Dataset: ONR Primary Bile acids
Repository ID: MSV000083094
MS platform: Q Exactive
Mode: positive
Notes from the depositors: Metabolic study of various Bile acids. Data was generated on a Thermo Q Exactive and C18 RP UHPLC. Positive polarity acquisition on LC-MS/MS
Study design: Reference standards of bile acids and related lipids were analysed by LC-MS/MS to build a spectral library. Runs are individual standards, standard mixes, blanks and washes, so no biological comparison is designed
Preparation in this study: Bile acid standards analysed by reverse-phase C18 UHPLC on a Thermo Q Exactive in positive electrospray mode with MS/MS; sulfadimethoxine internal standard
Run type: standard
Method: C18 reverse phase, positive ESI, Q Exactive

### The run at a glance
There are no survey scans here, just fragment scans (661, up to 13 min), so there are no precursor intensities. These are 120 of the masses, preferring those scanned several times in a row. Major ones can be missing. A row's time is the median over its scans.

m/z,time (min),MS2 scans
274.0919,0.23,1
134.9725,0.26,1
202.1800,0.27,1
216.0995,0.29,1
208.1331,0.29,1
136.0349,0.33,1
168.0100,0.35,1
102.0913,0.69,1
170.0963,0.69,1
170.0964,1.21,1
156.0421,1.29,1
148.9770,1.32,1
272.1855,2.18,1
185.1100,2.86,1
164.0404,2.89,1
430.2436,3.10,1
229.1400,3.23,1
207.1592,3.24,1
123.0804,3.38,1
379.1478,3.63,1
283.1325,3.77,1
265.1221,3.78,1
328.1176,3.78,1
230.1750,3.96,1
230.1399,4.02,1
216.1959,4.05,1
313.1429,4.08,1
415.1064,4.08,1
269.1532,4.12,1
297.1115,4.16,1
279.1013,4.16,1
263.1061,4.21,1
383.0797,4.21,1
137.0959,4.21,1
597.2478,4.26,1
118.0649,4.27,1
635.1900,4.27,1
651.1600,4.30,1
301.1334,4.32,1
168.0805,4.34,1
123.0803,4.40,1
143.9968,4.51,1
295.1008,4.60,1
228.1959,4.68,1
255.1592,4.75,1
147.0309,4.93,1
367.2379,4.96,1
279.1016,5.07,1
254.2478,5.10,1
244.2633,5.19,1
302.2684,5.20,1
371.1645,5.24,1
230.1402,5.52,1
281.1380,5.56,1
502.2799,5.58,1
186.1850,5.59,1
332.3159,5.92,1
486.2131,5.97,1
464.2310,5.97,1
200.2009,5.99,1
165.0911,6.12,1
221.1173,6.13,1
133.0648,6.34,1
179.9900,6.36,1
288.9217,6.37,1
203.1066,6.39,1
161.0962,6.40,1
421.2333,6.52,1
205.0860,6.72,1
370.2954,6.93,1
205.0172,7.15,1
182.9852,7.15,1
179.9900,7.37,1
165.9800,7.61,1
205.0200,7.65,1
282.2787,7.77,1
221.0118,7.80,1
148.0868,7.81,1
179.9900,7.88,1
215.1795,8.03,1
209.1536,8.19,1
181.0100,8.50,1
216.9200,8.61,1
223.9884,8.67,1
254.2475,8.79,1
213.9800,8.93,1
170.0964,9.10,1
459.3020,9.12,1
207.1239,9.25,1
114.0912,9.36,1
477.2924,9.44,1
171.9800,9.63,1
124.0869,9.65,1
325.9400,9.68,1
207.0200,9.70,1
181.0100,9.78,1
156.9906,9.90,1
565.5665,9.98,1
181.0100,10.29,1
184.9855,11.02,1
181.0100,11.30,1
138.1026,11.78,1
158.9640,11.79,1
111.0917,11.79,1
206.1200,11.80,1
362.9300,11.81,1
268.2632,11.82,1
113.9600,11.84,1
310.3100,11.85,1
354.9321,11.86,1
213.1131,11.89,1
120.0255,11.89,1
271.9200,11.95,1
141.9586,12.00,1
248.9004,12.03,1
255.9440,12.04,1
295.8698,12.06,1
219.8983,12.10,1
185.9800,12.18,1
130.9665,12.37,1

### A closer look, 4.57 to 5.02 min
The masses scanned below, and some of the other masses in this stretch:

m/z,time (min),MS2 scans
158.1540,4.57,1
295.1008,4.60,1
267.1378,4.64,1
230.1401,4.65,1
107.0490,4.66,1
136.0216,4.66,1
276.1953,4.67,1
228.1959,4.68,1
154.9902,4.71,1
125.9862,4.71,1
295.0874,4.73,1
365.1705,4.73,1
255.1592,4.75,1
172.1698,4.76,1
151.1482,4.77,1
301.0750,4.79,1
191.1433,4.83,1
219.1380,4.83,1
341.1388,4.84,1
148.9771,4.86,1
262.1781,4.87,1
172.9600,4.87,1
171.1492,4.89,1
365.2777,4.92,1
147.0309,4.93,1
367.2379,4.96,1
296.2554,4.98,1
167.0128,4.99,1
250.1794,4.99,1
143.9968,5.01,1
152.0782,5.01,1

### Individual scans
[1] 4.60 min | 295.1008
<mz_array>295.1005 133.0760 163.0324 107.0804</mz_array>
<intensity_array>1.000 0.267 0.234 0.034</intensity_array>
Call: C16H15N4S+; most likely C16H14N4S as [M+H]+. No structure assigned. Estimated probability 0.90.
Annotated peaks: 295.1005: C16H15N4S+ (precursor); 163.0324: C8H7N2S+; 133.0760: C8H9N2+

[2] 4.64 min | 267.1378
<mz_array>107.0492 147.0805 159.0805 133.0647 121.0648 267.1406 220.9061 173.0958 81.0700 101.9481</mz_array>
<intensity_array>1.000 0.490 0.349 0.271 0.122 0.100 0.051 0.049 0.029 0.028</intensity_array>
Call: The ion is C18H19O2+. Estimated probability 1.00.
Annotated peaks: 267.1406: C18H19O2+ (precursor); 173.0958: C12H13O+; 159.0805: C11H11O+; 147.0805: C10H11O+; 133.0647: C9H9O+; 121.0648: C8H9O+; 107.0492: C7H7O+

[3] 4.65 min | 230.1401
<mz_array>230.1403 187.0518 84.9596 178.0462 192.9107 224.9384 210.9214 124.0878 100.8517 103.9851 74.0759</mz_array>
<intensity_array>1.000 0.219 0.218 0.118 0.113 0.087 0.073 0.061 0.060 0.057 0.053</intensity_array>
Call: Reads as inorganic or metal-containing ion. This scan alone may not settle the call. Estimated probability 0.78.

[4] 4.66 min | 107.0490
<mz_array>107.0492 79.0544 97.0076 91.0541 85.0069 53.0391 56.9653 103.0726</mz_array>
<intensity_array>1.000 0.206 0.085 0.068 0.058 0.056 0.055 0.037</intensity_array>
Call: The ion is C7H7O+. Possibly formed in the source.

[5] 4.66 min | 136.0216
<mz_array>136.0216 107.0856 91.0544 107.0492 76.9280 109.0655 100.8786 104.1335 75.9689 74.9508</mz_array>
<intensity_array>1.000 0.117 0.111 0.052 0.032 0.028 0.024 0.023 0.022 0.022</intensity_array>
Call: Unknown.

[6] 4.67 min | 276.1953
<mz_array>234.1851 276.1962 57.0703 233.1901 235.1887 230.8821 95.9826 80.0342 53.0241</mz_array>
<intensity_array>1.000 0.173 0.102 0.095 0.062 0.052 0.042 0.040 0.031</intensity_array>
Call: The ion is C17H26NO2+. Estimated probability 0.93.
Annotated peaks: 276.1962: C17H26NO2+ (precursor); 234.1851: C15H24NO+; 233.1901: C16H25O+; 57.0703: C4H9+
Candidates for C17H25NO2 [M+H]+, with the chance of each: CC(C)(C)c1cc(C2CC(=O)N2)cc(C(C)(C)C)c1O (in silico) (10%); 3-(3,5-ditert-butyl-2-hydroxyphenyl)prop-2-enamide, CC(C)(C)c1cc(C=CC(N)=O)c(O)c(C(C)(C)C)c1 (3%); none of these (87%)

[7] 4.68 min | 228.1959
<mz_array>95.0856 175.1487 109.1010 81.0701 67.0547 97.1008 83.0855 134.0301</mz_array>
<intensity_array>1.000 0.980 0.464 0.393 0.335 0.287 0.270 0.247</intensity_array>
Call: The ion is C13H26NO2+. Estimated probability 1.00.
Annotated peaks: 175.1487: C13H19+; 109.1010: C8H13+; 97.1008: C7H13+; 95.0856: C7H11+; 83.0855: C6H11+; 81.0701: C6H9+; 67.0547: C5H7+

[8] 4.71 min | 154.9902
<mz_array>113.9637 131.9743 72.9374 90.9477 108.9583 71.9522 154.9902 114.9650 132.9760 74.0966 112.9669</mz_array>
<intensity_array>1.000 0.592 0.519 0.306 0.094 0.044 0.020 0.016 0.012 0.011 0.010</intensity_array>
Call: Reads as inorganic or metal-containing ion. Estimated probability 0.80.

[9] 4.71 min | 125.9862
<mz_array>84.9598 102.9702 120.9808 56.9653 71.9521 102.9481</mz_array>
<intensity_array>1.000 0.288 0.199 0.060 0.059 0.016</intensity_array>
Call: Reads as calcium adduct ion (CaC3H4NO2+). Estimated probability 0.65.

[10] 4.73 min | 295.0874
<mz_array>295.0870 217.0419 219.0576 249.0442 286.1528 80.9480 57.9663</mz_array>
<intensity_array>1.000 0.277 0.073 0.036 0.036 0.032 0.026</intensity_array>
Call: Mass differences fit C6H6 to 217.0419. Ranked ion formulas (unconfirmed): C18H16O2P+ 0.30; C19H16ClO+ 0.09.

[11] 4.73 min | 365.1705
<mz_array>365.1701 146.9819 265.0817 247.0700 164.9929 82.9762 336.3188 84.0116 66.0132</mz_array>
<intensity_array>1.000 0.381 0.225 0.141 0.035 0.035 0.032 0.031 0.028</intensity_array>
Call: [M+Na]+ of C14H31O7P, probably bis(2-butoxyethyl) 2-hydroxyethyl phosphate, CCCCOCCOP(=O)(OCCO)OCCOCCCC. Estimated probability 0.72. Likely class: Organic phosphoric acids and derivatives.
Annotated peaks: 365.1701: C14H31NaO7P+ (precursor); 265.0817: C8H19NaO6P+; 247.0700: C8H17NaO5P+; 164.9929: C2H7NaO5P+; 146.9819: C2H5NaO4P+
Candidates for C14H31O7P [M+Na]+, with the chance of each: bis(2-butoxyethyl) 2-hydroxyethyl phosphate, CCCCOCCOP(=O)(OCCO)OCCOCCCC (72%); none of these (28%)

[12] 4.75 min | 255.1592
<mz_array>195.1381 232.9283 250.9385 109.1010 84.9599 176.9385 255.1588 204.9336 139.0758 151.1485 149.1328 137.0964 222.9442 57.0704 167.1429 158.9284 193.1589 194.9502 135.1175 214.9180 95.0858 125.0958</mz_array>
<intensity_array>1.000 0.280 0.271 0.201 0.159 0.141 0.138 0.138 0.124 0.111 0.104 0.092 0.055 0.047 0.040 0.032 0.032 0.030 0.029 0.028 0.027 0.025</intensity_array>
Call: C14H23O4+; most likely C14H22O4 as [M+H]+. No structure assigned. Estimated probability 0.90.
Annotated peaks: 255.1588: C14H23O4+ (precursor); 195.1381: C12H19O2+; 167.1429: C11H19O+; 151.1485: C11H19+; 149.1328: C11H17+; 139.0758: C8H11O2+; 137.0964: C9H13O+; 109.1010: C8H13+; 57.0704: C4H9+

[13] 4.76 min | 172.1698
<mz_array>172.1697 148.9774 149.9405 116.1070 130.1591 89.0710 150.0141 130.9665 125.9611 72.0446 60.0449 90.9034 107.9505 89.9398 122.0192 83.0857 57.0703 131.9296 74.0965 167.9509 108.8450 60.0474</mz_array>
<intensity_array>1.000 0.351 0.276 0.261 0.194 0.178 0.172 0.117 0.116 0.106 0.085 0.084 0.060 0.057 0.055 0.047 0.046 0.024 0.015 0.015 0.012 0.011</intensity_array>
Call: The ion is C10H22NO+.

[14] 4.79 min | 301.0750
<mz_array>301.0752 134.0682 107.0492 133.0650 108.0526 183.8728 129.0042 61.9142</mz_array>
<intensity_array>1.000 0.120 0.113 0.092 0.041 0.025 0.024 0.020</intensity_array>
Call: C14H13N4O2S+; most likely C14H12N4O2S as [M+H]+. No structure assigned.

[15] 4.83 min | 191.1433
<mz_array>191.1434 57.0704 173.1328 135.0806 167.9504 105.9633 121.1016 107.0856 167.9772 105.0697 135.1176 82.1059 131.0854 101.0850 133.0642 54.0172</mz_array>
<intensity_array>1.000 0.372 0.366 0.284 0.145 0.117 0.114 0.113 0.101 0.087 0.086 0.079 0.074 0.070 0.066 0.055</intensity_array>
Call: C13H19O+; most likely C13H18O as [M+H]+. No structure assigned. Estimated probability 0.82.
Annotated peaks: 191.1434: C13H19O+ (precursor); 173.1328: C13H17+; 135.1176: C10H15+; 135.0806: C9H11O+; 133.0642: C9H9O+; 131.0854: C10H11+; 121.1016: C9H13+; 107.0856: C8H11+; 105.0697: C8H9+; 57.0704: C4H9+

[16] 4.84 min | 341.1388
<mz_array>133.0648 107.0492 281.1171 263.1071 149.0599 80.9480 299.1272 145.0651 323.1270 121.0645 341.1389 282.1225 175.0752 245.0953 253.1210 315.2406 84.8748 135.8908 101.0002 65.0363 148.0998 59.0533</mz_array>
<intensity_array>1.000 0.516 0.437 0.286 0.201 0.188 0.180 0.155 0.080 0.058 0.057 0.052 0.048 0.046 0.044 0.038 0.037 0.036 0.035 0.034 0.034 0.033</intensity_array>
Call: Mass differences fit C2H4O2 to 281.1171. Ranked ion formulas (unconfirmed): C20H21O5+ 0.84. Under C20H21O5+: assigned product ions: 323.1270 C20H19O4+, 299.1272 C18H19O4+, 281.1171 C18H17O3+, 263.1071 C18H15O2+, 245.0953 C18H13O+, 175.0752 C11H11O2+, 149.0599 C9H9O2+, 145.0651 C10H9O+, 133.0648 C9H9O+, 121.0645 C8H9O+, 107.0492 C7H7O+. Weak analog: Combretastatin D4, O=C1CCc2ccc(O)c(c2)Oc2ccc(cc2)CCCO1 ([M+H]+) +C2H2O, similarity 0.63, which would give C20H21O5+.

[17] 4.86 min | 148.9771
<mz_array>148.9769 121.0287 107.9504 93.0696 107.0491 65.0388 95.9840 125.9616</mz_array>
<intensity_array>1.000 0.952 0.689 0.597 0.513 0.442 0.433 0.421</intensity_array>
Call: Reads as inorganic or metal-containing ion. This scan alone may not settle the call. Estimated probability 0.77.

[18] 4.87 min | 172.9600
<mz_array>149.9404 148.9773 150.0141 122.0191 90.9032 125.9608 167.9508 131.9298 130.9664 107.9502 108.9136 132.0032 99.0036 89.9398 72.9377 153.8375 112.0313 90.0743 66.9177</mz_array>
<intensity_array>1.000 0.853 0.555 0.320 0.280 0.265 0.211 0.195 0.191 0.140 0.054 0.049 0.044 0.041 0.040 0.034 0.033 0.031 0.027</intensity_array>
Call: Reads as inorganic or metal-containing ion. Estimated probability 0.80.

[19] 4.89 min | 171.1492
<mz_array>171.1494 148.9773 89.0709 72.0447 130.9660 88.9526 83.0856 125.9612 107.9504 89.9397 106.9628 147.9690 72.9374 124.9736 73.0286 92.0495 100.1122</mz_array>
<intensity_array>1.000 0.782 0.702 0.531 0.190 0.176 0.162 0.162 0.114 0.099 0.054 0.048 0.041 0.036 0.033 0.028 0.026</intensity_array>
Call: Ion formula probably C9H19N2O+.

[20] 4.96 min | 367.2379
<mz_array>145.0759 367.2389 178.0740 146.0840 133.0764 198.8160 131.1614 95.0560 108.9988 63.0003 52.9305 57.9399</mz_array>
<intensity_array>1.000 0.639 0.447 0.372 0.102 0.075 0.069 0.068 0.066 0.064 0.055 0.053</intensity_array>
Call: C23H31N2O2+; most likely C23H30N2O2 as [M+H]+. No structure assigned. Estimated probability 0.89.
Annotated peaks: 367.2389: C23H31N2O2+ (precursor); 178.0740: C9H10N2O2+•; 146.0840: C9H10N2+•; 145.0759: C9H9N2+; 133.0764: C8H9N2+
Candidates for C23H30N2O2 [M+H]+, with the chance of each: Piminodine, CCOC(=O)C1(c2ccccc2)CCN(CCCNc2ccccc2)CC1 (11%); none of these (89%)

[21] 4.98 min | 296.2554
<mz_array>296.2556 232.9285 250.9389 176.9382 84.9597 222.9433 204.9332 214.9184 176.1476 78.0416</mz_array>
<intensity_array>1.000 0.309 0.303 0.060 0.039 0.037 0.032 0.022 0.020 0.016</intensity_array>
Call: Reads as inorganic or metal-containing ion. Estimated probability 0.80.

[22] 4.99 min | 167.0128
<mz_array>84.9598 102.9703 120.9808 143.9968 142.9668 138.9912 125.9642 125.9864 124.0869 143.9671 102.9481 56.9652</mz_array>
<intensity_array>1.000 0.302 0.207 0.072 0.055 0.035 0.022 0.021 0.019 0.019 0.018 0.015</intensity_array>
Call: Reads as inorganic or metal-containing ion. Estimated probability 0.80.

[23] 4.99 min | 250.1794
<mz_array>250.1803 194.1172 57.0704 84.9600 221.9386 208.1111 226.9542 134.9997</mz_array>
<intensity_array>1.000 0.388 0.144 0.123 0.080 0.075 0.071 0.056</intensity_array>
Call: Ion formula probably C15H24NO2+. Estimated probability 0.66.
Annotated peaks: 250.1803: C15H24NO2+ (precursor); 194.1172: C11H16NO2+; 57.0704: C4H9+
Candidates for C15H25NO3 [M+H-H2O]+, with the chance of each: Butaxamine, COc1ccc(OC)c(C(O)C(C)NC(C)(C)C)c1 (18%); none of these (82%)

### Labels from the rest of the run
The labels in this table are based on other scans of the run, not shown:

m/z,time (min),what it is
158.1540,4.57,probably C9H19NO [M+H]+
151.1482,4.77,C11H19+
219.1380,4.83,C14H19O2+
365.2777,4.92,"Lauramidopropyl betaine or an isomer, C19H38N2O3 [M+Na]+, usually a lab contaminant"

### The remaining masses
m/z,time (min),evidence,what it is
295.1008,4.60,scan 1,probably C16H14N4S [M+H]+
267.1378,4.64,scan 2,C18H19O2+
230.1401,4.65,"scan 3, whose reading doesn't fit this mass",unlabelled
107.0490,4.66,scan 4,probably C7H7O+
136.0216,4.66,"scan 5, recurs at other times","unlabelled (perhaps background, or a peak's tail)"
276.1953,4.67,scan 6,C17H26NO2+
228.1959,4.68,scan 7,C13H26NO2+
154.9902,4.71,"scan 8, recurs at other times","probably an inorganic or metal-containing ion (perhaps background, or a peak's tail)"
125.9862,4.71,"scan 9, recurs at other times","probably a calcium adduct ion (perhaps background, or a peak's tail)"
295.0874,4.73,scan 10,unlabelled
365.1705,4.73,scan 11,"likely bis(2-butoxyethyl) 2-hydroxyethyl phosphate, C14H31O7P [M+Na]+, usually a lab contaminant"
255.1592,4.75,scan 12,probably C14H22O4 [M+H]+
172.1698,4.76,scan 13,probably C10H22NO+
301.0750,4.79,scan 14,probably C14H12N4O2S [M+H]+
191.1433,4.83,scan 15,probably C13H18O [M+H]+
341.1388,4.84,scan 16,unlabelled
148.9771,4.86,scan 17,probably an inorganic or metal-containing ion
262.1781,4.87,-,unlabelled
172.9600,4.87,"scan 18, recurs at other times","probably an inorganic or metal-containing ion (perhaps background, or a peak's tail)"
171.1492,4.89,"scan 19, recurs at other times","tentatively C9H19N2O+ (perhaps background, or a peak's tail)"
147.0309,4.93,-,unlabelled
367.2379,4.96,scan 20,probably C23H30N2O2 [M+H]+
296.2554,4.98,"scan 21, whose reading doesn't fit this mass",unlabelled
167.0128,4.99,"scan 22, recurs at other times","probably an inorganic or metal-containing ion (perhaps background, or a peak's tail)"
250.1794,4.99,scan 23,tentatively C15H24NO2+
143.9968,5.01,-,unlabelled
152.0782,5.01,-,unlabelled